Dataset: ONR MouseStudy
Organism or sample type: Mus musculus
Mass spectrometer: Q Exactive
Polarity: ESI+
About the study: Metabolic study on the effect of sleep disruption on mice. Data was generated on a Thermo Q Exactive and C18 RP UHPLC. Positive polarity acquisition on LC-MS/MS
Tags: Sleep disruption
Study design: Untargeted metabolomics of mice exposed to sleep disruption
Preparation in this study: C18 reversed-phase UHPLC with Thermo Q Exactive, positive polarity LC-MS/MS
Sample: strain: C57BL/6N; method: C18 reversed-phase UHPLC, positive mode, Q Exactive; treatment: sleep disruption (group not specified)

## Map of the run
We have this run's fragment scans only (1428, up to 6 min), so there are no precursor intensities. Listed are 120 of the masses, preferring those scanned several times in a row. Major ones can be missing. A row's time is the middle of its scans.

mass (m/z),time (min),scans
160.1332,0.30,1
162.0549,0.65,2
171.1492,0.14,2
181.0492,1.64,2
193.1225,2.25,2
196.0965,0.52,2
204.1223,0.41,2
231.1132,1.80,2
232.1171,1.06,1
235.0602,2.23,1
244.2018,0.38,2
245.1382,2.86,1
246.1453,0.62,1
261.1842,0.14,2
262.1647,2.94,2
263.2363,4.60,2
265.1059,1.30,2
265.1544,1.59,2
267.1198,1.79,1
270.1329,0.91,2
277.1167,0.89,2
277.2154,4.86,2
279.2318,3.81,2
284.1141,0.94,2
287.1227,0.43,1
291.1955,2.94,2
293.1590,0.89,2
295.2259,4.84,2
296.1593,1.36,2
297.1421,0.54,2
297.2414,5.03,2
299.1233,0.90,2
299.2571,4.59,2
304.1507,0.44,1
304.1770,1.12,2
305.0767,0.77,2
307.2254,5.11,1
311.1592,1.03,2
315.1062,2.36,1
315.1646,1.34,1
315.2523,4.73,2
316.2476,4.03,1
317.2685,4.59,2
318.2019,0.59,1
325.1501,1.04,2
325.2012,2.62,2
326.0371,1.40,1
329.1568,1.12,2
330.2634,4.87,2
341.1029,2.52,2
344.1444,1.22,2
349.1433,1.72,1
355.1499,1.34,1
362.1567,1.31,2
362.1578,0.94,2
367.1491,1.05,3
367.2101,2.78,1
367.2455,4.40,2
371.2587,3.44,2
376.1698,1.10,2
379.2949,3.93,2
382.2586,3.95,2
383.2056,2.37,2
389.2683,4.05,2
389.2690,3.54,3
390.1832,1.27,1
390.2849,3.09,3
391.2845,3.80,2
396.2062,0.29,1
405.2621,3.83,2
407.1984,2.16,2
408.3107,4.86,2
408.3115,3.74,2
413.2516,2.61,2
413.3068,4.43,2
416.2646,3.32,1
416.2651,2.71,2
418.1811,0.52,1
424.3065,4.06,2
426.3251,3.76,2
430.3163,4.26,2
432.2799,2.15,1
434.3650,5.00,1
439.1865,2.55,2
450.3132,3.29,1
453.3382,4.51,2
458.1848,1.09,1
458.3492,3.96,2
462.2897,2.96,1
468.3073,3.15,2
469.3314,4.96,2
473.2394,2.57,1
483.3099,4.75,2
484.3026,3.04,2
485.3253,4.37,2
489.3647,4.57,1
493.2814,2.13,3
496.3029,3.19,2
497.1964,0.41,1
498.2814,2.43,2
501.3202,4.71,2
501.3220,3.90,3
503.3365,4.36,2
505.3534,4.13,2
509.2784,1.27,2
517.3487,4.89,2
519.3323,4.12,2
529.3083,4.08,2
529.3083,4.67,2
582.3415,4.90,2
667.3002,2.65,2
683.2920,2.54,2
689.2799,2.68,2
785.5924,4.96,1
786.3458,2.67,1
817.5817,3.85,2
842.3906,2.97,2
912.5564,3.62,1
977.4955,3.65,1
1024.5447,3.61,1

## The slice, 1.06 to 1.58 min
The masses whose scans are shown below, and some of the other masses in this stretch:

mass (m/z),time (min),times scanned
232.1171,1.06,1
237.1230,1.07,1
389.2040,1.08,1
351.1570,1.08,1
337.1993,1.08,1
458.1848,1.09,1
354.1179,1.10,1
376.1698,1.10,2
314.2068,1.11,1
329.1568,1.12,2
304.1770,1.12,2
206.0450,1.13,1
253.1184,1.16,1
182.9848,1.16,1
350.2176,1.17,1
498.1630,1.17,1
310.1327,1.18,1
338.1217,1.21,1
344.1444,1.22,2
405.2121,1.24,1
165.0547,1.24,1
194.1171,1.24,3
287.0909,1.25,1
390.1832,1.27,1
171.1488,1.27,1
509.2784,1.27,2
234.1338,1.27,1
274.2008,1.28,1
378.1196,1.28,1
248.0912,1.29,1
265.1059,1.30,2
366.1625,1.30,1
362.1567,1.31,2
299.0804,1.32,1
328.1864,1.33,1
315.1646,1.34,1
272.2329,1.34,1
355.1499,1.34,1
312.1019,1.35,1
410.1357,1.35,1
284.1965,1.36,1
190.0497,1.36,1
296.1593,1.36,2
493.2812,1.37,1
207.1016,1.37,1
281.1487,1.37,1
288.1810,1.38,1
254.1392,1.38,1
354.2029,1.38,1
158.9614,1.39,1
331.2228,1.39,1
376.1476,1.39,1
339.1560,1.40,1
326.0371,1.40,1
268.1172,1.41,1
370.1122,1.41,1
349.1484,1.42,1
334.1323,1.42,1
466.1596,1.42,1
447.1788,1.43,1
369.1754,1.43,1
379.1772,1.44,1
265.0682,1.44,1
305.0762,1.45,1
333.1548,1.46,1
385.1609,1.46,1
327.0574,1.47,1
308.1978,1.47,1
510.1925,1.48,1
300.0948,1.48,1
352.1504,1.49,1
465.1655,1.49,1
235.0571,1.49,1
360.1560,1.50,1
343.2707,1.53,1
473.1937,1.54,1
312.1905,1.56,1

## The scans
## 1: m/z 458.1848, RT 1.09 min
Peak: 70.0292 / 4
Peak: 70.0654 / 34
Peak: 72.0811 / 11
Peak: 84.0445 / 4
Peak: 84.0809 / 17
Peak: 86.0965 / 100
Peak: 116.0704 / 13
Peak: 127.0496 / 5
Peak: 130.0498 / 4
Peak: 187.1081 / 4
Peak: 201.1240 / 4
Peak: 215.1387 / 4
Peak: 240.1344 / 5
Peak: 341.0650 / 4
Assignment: Small ions: 116.0704 C5H10NO2+, 86.0965 C5H12N+, 84.0809 C5H10N+, 72.0811 C4H10N+, 70.0654 C4H8N+. Often a marker: 86.0965 (leucine or isoleucine immonium), 84.0809 (lysine or pipecolate immonium), 70.0654 (proline immonium); isomers are possible.

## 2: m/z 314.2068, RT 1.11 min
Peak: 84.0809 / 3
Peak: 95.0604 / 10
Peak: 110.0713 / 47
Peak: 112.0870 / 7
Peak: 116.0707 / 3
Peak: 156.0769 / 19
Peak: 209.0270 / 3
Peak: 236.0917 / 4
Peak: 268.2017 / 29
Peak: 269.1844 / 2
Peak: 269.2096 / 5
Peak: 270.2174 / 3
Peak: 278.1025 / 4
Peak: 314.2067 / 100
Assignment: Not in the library, but it fragments like a known compound (CCCCCCCCC(=O)NC(Cc1c[nH]cn1)C(=O)O) offset by +18.0106 = +H2O. Ion formula C15H28N3O4+. Suggests water added: a hydrated form, or a less dehydrated ion of the same compound. The link is tentative.
Annotated peaks: 84.0809 C5H10N+; 95.0604 C5H7N2+; 110.0713 C5H8N3+; 112.0870 C5H10N3+; 116.0707 C5H10NO2+; 156.0769 C6H10N3O2+; 268.2017 C14H26N3O2+ (loss of CH2O2); 269.1844 C14H25N2O3+ (loss of CH3NO); 270.2174 C14H28N3O2+ (loss of CO2); 314.2067 C15H28N3O4+ (precursor)

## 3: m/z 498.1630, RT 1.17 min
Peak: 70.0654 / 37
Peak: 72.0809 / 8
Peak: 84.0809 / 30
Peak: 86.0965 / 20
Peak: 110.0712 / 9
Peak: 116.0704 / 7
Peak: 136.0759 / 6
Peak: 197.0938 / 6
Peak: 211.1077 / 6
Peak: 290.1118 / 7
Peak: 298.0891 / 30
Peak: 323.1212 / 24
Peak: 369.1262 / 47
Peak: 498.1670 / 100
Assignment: Small ions: 116.0704 C5H10NO2+, 86.0965 C5H12N+, 84.0809 C5H10N+, 72.0809 C4H10N+, 70.0654 C4H8N+. Often a marker: 86.0965 (leucine or isoleucine immonium), 84.0809 (lysine or pipecolate immonium), 70.0654 (proline immonium); isomers are possible.

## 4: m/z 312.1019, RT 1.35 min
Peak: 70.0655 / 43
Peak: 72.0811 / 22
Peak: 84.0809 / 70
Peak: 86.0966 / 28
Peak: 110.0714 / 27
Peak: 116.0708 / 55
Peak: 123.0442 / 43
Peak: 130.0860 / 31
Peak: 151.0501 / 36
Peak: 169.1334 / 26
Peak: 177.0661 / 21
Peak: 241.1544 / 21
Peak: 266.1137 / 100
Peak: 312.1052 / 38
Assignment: Best ion formula, uncertain: C13H18N3O4S+.
Annotated peaks: 70.0655 C4H8N+; 72.0811 C4H10N+; 84.0809 C5H10N+; 86.0966 C5H12N+; 110.0714 C5H8N3+; 116.0708 C5H10NO2+; 123.0442 C7H7O2+; 130.0860 C6H12NO2+; 151.0501 C7H7N2O2+; 177.0661 C9H9N2O2+; 266.1137 C12H16N3O4+ (loss of CH2S)

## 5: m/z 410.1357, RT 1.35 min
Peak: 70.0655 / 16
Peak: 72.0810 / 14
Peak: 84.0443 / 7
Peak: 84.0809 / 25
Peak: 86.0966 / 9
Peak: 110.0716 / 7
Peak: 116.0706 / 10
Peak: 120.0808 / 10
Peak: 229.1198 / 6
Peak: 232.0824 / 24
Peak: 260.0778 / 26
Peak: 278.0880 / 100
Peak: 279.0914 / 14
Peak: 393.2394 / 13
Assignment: Tentative formulas, best first: C21H20N3O6+, score 0.13. Small ions: 120.0808 C8H10N+, 116.0706 C5H10NO2+, 86.0966 C5H12N+, 84.0809 C5H10N+, 84.0443 C4H6NO+, 72.0810 C4H10N+, 70.0655 C4H8N+. Often a marker: 84.0809 (lysine or pipecolate immonium), 70.0655 (proline immonium); isomers are possible.

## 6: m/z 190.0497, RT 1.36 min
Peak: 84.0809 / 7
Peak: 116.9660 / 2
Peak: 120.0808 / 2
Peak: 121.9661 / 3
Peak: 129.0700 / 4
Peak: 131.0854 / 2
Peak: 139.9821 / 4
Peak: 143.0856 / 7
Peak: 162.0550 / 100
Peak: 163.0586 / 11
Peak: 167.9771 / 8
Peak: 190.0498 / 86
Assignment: Tentatively Kynurenic acid, O=C(O)c1cc(=O)c2ccccc2[nH]1 (C10H7NO3, [M+H]+). Likely class: Quinolines and derivatives.
Possible structures for C10H7NO3 [M+H]+ (probability): Kynurenic acid, O=C(O)c1cc(=O)c2ccccc2[nH]1 0.60; not listed 0.40
Annotated peaks: 162.0550 C9H8NO2+ (loss of CO); 190.0498 C10H8NO3+ (precursor)

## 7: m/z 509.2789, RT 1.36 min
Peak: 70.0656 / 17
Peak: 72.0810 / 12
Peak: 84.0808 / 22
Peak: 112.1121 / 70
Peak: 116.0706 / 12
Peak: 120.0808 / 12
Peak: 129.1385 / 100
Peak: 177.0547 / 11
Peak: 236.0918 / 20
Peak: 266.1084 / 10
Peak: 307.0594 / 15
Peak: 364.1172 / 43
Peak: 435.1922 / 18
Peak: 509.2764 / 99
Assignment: C28H37N4O5+; most likely C28H36N4O5 as [M+H]+. No structure assigned. This scan alone may not settle the call.
Annotated peaks: 70.0656 C4H8N+; 72.0810 C4H10N+; 84.0808 C5H10N+; 112.1121 C7H14N+; 116.0706 C5H10NO2+; 120.0808 C8H10N+; 129.1385 C7H17N2+; 177.0547 C10H9O3+; 236.0918 C12H14NO4+; 266.1084 C21H14+•; 307.0594 C18H11O5+; 364.1172 C21H18NO5+; 435.1922 C25H27N2O5+ (loss of C3H10N2); 509.2764 C28H37N4O5+ (precursor)

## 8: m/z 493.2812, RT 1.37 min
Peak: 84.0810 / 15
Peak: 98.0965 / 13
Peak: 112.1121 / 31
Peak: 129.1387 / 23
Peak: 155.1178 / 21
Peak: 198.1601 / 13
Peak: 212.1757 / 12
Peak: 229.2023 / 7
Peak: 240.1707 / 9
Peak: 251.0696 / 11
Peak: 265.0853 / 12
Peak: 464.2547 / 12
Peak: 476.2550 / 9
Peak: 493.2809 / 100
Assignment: [M+H]+ of C28H36N4O4; a weak lead is O=C1C2c3cc(ccc3OC2c2ccc(O)cc2)C2CC(O)=NCCCN1CCCCNCCCN2 or something close to it.
Possible structures for C28H36N4O4 [M+H]+ (probability): O=C1C2c3cc(ccc3OC2c2ccc(O)cc2)C2CC(O)=NCCCN1CCCCNCCCN2 0.36; O=C1CC2NCCCNCCCCN(CCCN1)C(=O)C1c3c(cccc32)OC1c1ccc(O)cc1 0.12; O=C1CC2NCCCNCCCCN(CCCN1)C(=O)C=Cc1ccc(O)c(c1)Oc1ccc2cc1 0.09; O=C1CC2NCCCCNCCCN(CCCN1)C(=O)C1c3cc2ccc3OC1c1ccc(O)cc1 0.06; not listed 0.37
Annotated peaks: 84.0810 C5H10N+; 98.0965 C6H12N+; 112.1121 C7H14N+; 129.1387 C7H17N2+; 155.1178 C8H15N2O+; 198.1601 C10H20N3O+; 212.1757 C11H22N3O+; 229.2023 C11H25N4O+; 240.1707 C12H22N3O2+; 251.0696 C16H11O3+; 265.0853 C17H13O3+; 464.2547 C27H34N3O4+ (loss of CH3N); 476.2550 C28H34N3O4+ (loss of NH3); 493.2809 C28H37N4O4+ (precursor)

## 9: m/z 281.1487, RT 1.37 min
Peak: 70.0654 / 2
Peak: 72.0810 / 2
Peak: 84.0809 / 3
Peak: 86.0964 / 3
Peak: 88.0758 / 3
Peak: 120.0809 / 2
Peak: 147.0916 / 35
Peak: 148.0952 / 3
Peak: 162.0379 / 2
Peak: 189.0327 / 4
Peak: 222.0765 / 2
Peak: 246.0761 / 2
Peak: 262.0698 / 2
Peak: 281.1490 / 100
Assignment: Best ion formula, uncertain: C14H21N2O4+. This scan alone may not settle the call.
Annotated peaks: 70.0654 C4H8N+; 72.0810 C4H10N+; 84.0809 C5H10N+; 86.0964 C5H12N+; 88.0758 C4H10NO+; 120.0809 C8H10N+; 147.0916 C9H11N2+; 222.0765 C11H12NO4+ (loss of C3H9N); 281.1490 C14H21N2O4+ (precursor)

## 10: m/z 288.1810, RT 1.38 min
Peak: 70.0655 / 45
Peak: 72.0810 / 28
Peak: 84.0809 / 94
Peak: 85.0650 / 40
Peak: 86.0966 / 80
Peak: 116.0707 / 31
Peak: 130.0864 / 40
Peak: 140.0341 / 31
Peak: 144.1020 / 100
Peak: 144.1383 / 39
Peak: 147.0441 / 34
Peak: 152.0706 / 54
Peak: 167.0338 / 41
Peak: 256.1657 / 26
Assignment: C14H26NO5+; most likely C14H25NO5 as [M+H]+. No structure assigned. Likely class: Carboxylic acids and derivatives.
Annotated peaks: 70.0655 C4H8N+; 72.0810 C4H10N+; 84.0809 C5H10N+; 85.0650 C5H9O+; 86.0966 C5H12N+; 116.0707 C5H10NO2+; 130.0864 C6H12NO2+; 140.0341 C6H6NO3+; 144.1020 C7H14NO2+; 144.1383 C8H18NO+; 147.0441 C9H7O2+; 152.0706 C8H10NO2+

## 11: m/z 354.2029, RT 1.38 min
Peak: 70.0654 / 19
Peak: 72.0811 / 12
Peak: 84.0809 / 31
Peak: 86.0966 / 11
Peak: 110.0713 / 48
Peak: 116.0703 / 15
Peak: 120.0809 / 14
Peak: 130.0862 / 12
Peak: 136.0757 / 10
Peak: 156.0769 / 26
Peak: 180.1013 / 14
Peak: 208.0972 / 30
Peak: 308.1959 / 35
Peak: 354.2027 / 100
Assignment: C17H28N3O5+; most likely C17H27N3O5 as [M+H]+. No structure assigned.
Annotated peaks: 70.0654 C4H8N+; 72.0811 C4H10N+; 84.0809 C5H10N+; 86.0966 C5H12N+; 110.0713 C5H8N3+; 116.0703 C5H10NO2+; 120.0809 C8H10N+; 130.0862 C6H12NO2+; 136.0757 C8H10NO+; 156.0769 C6H10N3O2+; 180.1013 C10H14NO2+; 208.0972 C11H14NO3+; 308.1959 C16H26N3O3+ (loss of CH2O2); 354.2027 C17H28N3O5+ (precursor)

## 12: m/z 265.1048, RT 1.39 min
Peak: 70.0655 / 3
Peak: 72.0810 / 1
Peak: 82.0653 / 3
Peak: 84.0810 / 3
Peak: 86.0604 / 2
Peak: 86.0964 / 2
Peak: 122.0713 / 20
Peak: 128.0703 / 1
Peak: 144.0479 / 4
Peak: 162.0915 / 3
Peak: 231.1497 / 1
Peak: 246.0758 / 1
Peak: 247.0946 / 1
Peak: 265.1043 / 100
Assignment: Small ions: 86.0964 C5H12N+, 86.0604 C4H8NO+, 84.0810 C5H10N+, 82.0653 C5H8N+, 72.0810 C4H10N+, 70.0655 C4H8N+. Often a marker: 84.0810 (lysine or pipecolate immonium); isomers are possible.

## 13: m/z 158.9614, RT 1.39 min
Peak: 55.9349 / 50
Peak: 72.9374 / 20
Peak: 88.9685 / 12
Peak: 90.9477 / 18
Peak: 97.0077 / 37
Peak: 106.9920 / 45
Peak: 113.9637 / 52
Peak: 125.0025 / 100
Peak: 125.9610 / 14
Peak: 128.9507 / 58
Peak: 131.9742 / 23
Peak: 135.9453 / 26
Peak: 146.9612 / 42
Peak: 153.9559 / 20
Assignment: Reads as salt cluster ion.

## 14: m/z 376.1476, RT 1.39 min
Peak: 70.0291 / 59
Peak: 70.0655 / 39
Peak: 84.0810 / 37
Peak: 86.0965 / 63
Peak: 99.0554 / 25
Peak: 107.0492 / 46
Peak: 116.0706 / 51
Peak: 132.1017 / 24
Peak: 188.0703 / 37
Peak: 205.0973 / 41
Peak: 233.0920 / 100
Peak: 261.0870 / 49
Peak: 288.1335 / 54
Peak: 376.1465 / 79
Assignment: Tentative formulas, best first: C18H22N3O6+, score 0.12. Small ions: 116.0706 C5H10NO2+, 99.0554 C4H7N2O+, 86.0965 C5H12N+, 84.0810 C5H10N+, 70.0655 C4H8N+, 70.0291 C3H4NO+. Often a marker: 86.0965 (leucine or isoleucine immonium), 84.0810 (lysine or pipecolate immonium), 70.0655 (proline immonium); isomers are possible.

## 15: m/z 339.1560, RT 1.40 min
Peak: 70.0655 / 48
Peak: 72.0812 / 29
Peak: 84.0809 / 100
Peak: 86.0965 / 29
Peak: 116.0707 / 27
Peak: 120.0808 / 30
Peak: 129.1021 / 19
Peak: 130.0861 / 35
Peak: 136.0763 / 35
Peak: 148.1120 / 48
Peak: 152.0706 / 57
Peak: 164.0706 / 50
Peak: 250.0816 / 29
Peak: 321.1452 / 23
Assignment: Best ion formula, uncertain: C16H23N2O6+.
Annotated peaks: 70.0655 C4H8N+; 72.0812 C4H10N+; 84.0809 C5H10N+; 86.0965 C5H12N+; 116.0707 C5H10NO2+; 120.0808 C8H10N+; 129.1021 C6H13N2O+; 130.0861 C6H12NO2+; 136.0763 C8H10NO+; 148.1120 C10H14N+; 152.0706 C8H10NO2+; 164.0706 C9H10NO2+; 321.1452 C16H21N2O5+ (loss of H2O)

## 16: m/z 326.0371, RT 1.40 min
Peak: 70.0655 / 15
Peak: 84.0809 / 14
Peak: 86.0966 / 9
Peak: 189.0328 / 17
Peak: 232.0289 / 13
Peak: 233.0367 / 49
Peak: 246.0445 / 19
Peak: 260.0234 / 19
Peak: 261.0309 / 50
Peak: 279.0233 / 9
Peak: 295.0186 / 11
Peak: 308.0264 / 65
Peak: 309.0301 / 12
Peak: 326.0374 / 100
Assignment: Likely Urothion, CSc1c(C(O)CO)sc2nc3nc(N)[nH]c(=O)c3nc12 (C11H11N5O3S2, [M+H]+).
Possible structures for C11H11N5O3S2 [M+H]+ (probability): Urothion, CSc1c(C(O)CO)sc2nc3nc(N)[nH]c(=O)c3nc12 0.76; not listed 0.24
Annotated peaks: 70.0655 C4H8N+; 189.0328 C6H9N2O3S+; 232.0289 C9H6N5OS+ (loss of C2H6O2S); 246.0445 C10H8N5OS+ (loss of CH4O2S); 260.0234 C10H6N5O2S+; 261.0309 C10H7N5O2S+•; 279.0233 C10H9N5OS2+•; 295.0186 C10H9N5O2S2+•; 308.0264 C11H10N5O2S2+ (loss of H2O); 326.0374 C11H12N5O3S2+ (precursor)

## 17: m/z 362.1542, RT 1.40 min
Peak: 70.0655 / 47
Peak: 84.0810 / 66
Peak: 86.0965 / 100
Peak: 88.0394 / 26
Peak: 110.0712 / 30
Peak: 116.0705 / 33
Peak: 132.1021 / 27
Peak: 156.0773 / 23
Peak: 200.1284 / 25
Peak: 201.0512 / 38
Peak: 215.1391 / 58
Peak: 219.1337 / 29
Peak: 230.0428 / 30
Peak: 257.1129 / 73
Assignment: Best ion formula, uncertain: C14H24N3O8+. This scan alone may not settle the call.
Annotated peaks: 70.0655 C4H8N+; 84.0810 C5H10N+; 86.0965 C5H12N+; 88.0394 C3H6NO2+; 110.0712 C5H8N3+; 116.0705 C5H10NO2+; 132.1021 C6H14NO2+; 156.0773 C6H10N3O2+; 200.1284 C10H18NO3+; 201.0512 C7H9N2O5+; 215.1391 C10H19N2O3+; 219.1337 C9H19N2O4+; 230.0428 C9H10O7+•; 257.1129 C11H17N2O5+

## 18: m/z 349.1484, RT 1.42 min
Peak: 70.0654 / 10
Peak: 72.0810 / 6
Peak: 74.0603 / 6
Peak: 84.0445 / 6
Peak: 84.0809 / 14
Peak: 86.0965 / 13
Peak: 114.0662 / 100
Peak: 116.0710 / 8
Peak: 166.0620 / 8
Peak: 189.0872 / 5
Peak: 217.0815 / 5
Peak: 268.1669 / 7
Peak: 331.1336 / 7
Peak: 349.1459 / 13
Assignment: Small ions: 116.0710 C5H10NO2+, 86.0965 C5H12N+, 84.0809 C5H10N+, 84.0445 C4H6NO+, 74.0603 C3H8NO+, 72.0810 C4H10N+, 70.0654 C4H8N+.

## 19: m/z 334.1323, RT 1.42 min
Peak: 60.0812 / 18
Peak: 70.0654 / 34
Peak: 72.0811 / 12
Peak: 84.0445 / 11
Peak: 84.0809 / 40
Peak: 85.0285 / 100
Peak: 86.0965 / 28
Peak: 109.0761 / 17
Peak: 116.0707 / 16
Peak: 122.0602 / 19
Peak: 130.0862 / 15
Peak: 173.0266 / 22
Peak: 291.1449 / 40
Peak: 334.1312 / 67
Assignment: Best ion formula, uncertain: C14H24NO6S+.
Annotated peaks: 60.0812 C3H10N+; 70.0654 C4H8N+; 72.0811 C4H10N+; 84.0445 C4H6NO+; 84.0809 C5H10N+; 85.0285 C4H5O2+; 86.0965 C5H12N+; 116.0707 C5H10NO2+; 122.0602 C7H8NO+; 130.0862 C6H12NO2+; 173.0266 C7H9O3S+; 334.1312 C14H24NO6S+ (precursor)

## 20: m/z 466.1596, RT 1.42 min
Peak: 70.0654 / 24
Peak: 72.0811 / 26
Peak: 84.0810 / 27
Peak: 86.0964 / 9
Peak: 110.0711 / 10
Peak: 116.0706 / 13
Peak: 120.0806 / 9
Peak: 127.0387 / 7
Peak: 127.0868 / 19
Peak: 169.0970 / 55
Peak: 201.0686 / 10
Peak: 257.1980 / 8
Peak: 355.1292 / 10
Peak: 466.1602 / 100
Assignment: Tentative formulas, best first: C24H24N3O7+, score 0.32. Small ions: 120.0806 C8H10N+, 116.0706 C5H10NO2+, 86.0964 C5H12N+, 84.0810 C5H10N+, 72.0811 C4H10N+, 70.0654 C4H8N+. Often a marker: 120.0806 (phenylalanine immonium), 86.0964 (leucine or isoleucine immonium), 84.0810 (lysine or pipecolate immonium); isomers are possible.

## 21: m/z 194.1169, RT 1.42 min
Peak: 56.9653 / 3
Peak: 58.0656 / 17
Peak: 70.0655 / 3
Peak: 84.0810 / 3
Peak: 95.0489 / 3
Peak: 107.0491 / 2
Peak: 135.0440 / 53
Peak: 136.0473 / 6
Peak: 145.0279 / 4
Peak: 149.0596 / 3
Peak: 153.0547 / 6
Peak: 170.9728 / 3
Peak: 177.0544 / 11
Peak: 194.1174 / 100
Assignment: C11H16NO2+; most likely C11H15NO2 as [M+H]+. No structure assigned.
Annotated peaks: 58.0656 C3H8N+; 70.0655 C4H8N+; 84.0810 C5H10N+; 95.0489 C6H7O+ (loss of C5H9NO); 107.0491 C7H7O+ (loss of C4H9NO); 135.0440 C8H7O2+ (loss of C3H9N); 149.0596 C9H9O2+ (loss of C2H7N); 194.1174 C11H16NO2+ (precursor)

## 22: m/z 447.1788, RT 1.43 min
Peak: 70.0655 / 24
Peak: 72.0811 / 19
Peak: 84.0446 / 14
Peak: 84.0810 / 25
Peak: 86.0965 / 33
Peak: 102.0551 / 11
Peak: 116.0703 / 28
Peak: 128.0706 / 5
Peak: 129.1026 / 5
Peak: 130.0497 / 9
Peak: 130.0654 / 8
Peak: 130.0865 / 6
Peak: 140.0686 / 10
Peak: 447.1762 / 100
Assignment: Small ions: 130.0654 C9H8N+, 130.0497 C5H8NO3+, 116.0703 C5H10NO2+, 102.0551 C4H8NO2+, 86.0965 C5H12N+, 84.0810 C5H10N+, 84.0446 C4H6NO+, 72.0811 C4H10N+, 70.0655 C4H8N+. Often a marker: 130.0654 (indole methylene), 86.0965 (leucine or isoleucine immonium), 84.0810 (lysine or pipecolate immonium); isomers are possible.

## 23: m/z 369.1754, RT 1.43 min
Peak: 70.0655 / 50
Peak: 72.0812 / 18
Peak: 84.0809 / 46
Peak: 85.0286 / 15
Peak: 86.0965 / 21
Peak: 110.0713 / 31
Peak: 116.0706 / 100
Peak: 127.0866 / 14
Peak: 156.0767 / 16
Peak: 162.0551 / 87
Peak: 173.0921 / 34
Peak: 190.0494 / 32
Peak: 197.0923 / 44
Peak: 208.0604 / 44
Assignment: Best ion formula, uncertain: C16H25N4O6+.
Annotated peaks: 70.0655 C4H8N+; 72.0812 C4H10N+; 84.0809 C5H10N+; 85.0286 C4H5O2+; 86.0965 C5H12N+; 110.0713 C5H8N3+; 116.0706 C5H10NO2+; 127.0866 C6H11N2O+; 156.0767 C6H10N3O2+; 162.0551 C9H8NO2+; 173.0921 C7H13N2O3+; 190.0494 C10H8NO3+; 197.0923 C9H13N2O3+; 208.0604 C10H10NO4+

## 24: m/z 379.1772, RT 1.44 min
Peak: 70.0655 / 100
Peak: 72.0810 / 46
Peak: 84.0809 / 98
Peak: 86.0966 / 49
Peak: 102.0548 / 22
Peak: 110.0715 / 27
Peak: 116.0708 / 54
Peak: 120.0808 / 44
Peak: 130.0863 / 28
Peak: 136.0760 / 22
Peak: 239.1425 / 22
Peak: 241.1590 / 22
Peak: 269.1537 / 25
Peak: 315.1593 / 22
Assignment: Tentative formulas, best first: C21H23N4O3+, score 0.09. Precursor loses CH2O2 + H2O to 315.1593. Small ions: 120.0808 C8H10N+, 116.0708 C5H10NO2+, 102.0548 C4H8NO2+, 86.0966 C5H12N+, 84.0809 C5H10N+, 72.0810 C4H10N+, 70.0655 C4H8N+. Often a marker: 120.0808 (phenylalanine immonium), 86.0966 (leucine or isoleucine immonium), 84.0809 (lysine or pipecolate immonium); isomers are possible.

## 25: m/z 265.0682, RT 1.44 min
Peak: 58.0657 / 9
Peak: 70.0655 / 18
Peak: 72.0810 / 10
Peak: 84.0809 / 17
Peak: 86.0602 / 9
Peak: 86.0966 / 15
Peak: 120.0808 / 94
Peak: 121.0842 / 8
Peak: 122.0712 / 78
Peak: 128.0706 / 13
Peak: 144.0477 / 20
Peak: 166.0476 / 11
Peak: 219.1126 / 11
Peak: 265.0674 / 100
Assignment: Small ions: 86.0966 C5H12N+, 86.0602 C4H8NO+, 84.0809 C5H10N+, 72.0810 C4H10N+, 70.0655 C4H8N+, 58.0657 C3H8N+. Often a marker: 86.0966 (leucine or isoleucine immonium), 84.0809 (lysine or pipecolate immonium), 70.0655 (proline immonium); isomers are possible.

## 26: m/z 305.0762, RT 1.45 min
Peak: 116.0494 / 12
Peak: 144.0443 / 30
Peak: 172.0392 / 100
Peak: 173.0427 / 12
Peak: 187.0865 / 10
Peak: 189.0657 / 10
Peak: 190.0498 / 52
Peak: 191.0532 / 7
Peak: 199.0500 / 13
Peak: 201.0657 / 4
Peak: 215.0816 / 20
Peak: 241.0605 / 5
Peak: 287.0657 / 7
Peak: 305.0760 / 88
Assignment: [M+H]+ of C14H12N2O6; a weak lead is 2-(2-oxo-1,2-dihydroquinoline-4-carboxamido)succinic acid, O=C(O)CC(NC(=O)c1cc(O)nc2ccccc12)C(=O)O or something close to it.
Possible structures for C14H12N2O6 [M+H]+ (probability): 2-(2-oxo-1,2-dihydroquinoline-4-carboxamido)succinic acid, O=C(O)CC(NC(=O)c1cc(O)nc2ccccc12)C(=O)O 0.30; not listed 0.70
Annotated peaks: 116.0494 C8H6N+; 144.0443 C9H6NO+; 172.0392 C10H6NO2+; 187.0865 C11H11N2O+; 189.0657 C10H9N2O2+; 190.0498 C10H8NO3+; 199.0500 C11H7N2O2+; 201.0657 C11H9N2O2+; 215.0816 C12H11N2O2+ (loss of C2H2O4); 241.0605 C13H9N2O3+ (loss of CH2O2 + H2O); 287.0657 C14H11N2O5+ (loss of H2O); 305.0760 C14H13N2O6+ (precursor)

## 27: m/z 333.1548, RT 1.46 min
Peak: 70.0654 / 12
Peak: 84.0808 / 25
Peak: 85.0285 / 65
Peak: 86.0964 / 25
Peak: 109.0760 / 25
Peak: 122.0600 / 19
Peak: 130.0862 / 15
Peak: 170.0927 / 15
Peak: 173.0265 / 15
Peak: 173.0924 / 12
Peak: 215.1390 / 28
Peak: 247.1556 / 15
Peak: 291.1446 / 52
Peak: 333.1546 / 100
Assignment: Tentative formulas, best first: C16H21N4O4+, score 0.20. Precursor loses C2H2O to 291.1446, C3H2O3 to 247.1556. Small ions: 109.0760 C6H9N2+, 86.0964 C5H12N+, 85.0285 C4H5O2+, 84.0808 C5H10N+, 70.0654 C4H8N+. Often a marker: 86.0964 (leucine or isoleucine immonium), 84.0808 (lysine or pipecolate immonium), 70.0654 (proline immonium); isomers are possible.

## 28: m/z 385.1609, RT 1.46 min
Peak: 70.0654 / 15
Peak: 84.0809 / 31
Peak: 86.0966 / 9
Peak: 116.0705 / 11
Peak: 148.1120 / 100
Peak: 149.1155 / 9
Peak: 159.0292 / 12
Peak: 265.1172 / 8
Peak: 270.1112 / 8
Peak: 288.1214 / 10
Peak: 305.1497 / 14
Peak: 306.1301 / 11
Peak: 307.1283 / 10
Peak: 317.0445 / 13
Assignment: Tentative formulas, best first: C17H25N2O8+, score 0.60. If right, neutral C17H24N2O8, [M+H]+. Assuming C17H25N2O8+: fragment formulas: 307.1283 C15H19N2O5+, 305.1497 C16H21N2O4+, 288.1214 C16H18NO4+, 270.1112 C16H16NO3+, 265.1172 C13H17N2O4+, 159.0292 C6H7O5+, 148.1120 C10H14N+, 116.0705 C5H10NO2+, 86.0966 C5H12N+, 84.0809 C5H10N+, 70.0654 C4H8N+.

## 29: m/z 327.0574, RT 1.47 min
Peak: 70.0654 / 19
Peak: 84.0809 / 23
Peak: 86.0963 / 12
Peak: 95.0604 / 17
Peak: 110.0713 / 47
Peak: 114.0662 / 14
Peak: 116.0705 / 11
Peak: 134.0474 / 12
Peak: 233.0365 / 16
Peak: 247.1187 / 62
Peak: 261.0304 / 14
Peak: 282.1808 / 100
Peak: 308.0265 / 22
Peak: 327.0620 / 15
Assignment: Elutes with scan 26, and together they fit one molecule, C14H12N2O6, as [M+H]+ there and [M+Na]+ here. That would make the ion C14H12N2NaO6+.

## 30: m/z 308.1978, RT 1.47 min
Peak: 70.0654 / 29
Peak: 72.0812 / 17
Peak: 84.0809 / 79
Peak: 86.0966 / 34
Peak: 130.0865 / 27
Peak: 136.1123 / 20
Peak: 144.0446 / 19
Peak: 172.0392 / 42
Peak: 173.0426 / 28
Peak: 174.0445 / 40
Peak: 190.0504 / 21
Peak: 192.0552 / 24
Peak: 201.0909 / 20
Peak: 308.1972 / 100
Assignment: Best ion formula, uncertain: C16H26N3O3+. This scan alone may not settle the call.
Annotated peaks: 70.0654 C4H8N+; 72.0812 C4H10N+; 84.0809 C5H10N+; 86.0966 C5H12N+; 130.0865 C6H12NO2+; 136.1123 C9H14N+; 144.0446 C9H6NO+; 201.0909 C13H13O2+; 308.1972 C16H26N3O3+ (precursor)

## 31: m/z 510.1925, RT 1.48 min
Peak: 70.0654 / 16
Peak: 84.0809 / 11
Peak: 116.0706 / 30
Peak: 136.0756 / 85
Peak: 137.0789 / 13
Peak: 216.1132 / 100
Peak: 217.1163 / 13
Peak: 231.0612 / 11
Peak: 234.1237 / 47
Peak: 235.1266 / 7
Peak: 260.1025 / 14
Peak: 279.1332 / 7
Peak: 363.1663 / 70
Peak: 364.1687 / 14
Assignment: Small ions: 116.0706 C5H10NO2+, 84.0809 C5H10N+, 70.0654 C4H8N+. Often a marker: 70.0654 (proline immonium); isomers are possible.

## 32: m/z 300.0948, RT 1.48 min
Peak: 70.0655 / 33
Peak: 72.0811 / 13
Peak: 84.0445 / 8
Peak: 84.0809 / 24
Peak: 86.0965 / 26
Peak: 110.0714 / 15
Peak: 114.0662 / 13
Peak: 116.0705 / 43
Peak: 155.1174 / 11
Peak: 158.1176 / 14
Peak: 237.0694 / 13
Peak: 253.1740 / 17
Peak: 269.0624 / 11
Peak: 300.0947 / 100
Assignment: Small ions: 116.0705 C5H10NO2+, 86.0965 C5H12N+, 84.0809 C5H10N+, 84.0445 C4H6NO+, 72.0811 C4H10N+, 70.0655 C4H8N+. Often a marker: 86.0965 (leucine or isoleucine immonium), 84.0809 (lysine or pipecolate immonium), 84.0445 (glutamate or glutamine fragment); isomers are possible.

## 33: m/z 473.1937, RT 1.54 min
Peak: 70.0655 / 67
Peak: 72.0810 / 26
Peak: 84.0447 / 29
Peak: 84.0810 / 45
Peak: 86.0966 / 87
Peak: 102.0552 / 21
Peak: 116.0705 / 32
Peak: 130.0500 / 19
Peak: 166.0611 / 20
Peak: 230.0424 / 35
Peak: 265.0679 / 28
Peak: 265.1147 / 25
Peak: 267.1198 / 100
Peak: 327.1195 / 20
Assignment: Small ions: 130.0500 C5H8NO3+, 116.0705 C5H10NO2+, 102.0552 C4H8NO2+, 86.0966 C5H12N+, 84.0810 C5H10N+, 84.0447 C4H6NO+, 72.0810 C4H10N+, 70.0655 C4H8N+. Often a marker: 86.0966 (leucine or isoleucine immonium), 84.0810 (lysine or pipecolate immonium), 84.0447 (glutamate or glutamine fragment); isomers are possible.

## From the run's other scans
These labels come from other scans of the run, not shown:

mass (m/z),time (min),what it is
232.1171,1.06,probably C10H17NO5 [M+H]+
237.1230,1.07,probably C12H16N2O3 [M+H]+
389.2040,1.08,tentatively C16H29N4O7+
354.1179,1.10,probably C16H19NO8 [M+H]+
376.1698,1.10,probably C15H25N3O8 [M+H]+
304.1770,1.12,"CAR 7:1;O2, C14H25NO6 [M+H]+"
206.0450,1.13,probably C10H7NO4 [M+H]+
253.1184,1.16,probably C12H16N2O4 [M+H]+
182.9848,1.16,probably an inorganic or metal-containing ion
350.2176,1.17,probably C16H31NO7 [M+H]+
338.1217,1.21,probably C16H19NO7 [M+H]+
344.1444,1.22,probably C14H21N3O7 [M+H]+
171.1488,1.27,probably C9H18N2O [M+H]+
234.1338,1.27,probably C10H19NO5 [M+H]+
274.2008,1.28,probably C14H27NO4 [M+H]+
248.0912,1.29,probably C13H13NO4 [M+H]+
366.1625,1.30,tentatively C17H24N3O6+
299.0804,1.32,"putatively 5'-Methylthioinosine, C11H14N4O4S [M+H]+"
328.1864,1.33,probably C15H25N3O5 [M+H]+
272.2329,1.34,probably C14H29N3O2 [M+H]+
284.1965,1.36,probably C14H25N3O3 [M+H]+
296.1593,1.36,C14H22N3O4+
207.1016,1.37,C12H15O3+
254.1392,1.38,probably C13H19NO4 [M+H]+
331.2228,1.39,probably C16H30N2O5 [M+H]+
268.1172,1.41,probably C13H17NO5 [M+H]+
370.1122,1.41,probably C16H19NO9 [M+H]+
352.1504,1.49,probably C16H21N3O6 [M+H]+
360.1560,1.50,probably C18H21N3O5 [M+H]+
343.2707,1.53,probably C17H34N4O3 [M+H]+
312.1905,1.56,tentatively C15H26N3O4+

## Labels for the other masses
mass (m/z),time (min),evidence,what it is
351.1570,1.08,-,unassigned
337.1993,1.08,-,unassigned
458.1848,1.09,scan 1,unassigned
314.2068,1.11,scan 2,C15H28N3O4+
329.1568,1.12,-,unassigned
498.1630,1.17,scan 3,unassigned
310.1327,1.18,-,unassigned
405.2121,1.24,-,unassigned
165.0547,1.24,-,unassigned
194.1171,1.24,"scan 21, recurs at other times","probably C11H15NO2 [M+H]+ (perhaps background, or a peak's tail)"
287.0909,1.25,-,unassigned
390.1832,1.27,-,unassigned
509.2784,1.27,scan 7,probably C28H36N4O5 [M+H]+
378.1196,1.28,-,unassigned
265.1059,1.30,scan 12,unassigned
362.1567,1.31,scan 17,tentatively C14H24N3O8+
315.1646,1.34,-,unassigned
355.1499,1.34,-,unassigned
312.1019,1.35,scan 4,tentatively C13H18N3O4S+
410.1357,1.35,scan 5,unassigned
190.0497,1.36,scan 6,"tentatively Kynurenic acid, C10H7NO3 [M+H]+"
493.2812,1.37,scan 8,"tentatively O=C1C2c3cc(ccc3OC2c2ccc(O)cc2)C2CC(O)=NCCCN1CCCCNCCCN2 or an isomer, C28H36N4O4 [M+H]+"
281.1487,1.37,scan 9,tentatively C14H21N2O4+
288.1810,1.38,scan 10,probably C14H25NO5 [M+H]+
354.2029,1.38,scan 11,probably C17H27N3O5 [M+H]+
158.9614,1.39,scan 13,probably a salt cluster ion
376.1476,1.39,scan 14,unassigned
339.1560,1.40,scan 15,tentatively C16H23N2O6+
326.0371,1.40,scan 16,"likely Urothion, C11H11N5O3S2 [M+H]+"
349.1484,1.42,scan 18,unassigned
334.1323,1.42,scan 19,tentatively C14H24NO6S+
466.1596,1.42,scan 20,unassigned
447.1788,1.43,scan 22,unassigned
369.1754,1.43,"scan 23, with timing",probably [M+NH4]+ of the molecule that gives 352.1504 (C16H21N3O6)
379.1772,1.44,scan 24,unassigned
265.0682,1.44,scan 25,unassigned
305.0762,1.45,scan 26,"tentatively 2-(2-oxo-1,2-dihydroquinoline-4-carboxamido)succinic acid or an isomer, C14H12N2O6 [M+H]+"
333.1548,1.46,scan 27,unassigned
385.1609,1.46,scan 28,unassigned
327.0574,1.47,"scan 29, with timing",probably [M+Na]+ of the molecule that gives 305.0762 (C14H12N2O6)
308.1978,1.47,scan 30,tentatively C16H26N3O3+
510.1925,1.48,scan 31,unassigned
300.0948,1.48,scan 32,unassigned
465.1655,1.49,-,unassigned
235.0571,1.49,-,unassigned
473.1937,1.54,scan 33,unassigned

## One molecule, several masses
- At 1.45 min, 2 masses probably come from one molecule, tentatively 2-(2-oxo-1,2-dihydroquinoline-4-carboxamido)succinic acid or an isomer (C14H12N2O6): 305.0762 [M+H]+ and 327.0574 [M+Na]+.
- At 1.49 min, 2 masses probably come from one molecule, C16H21N3O6: 352.1504 [M+H]+ and 369.1754 [M+NH4]+.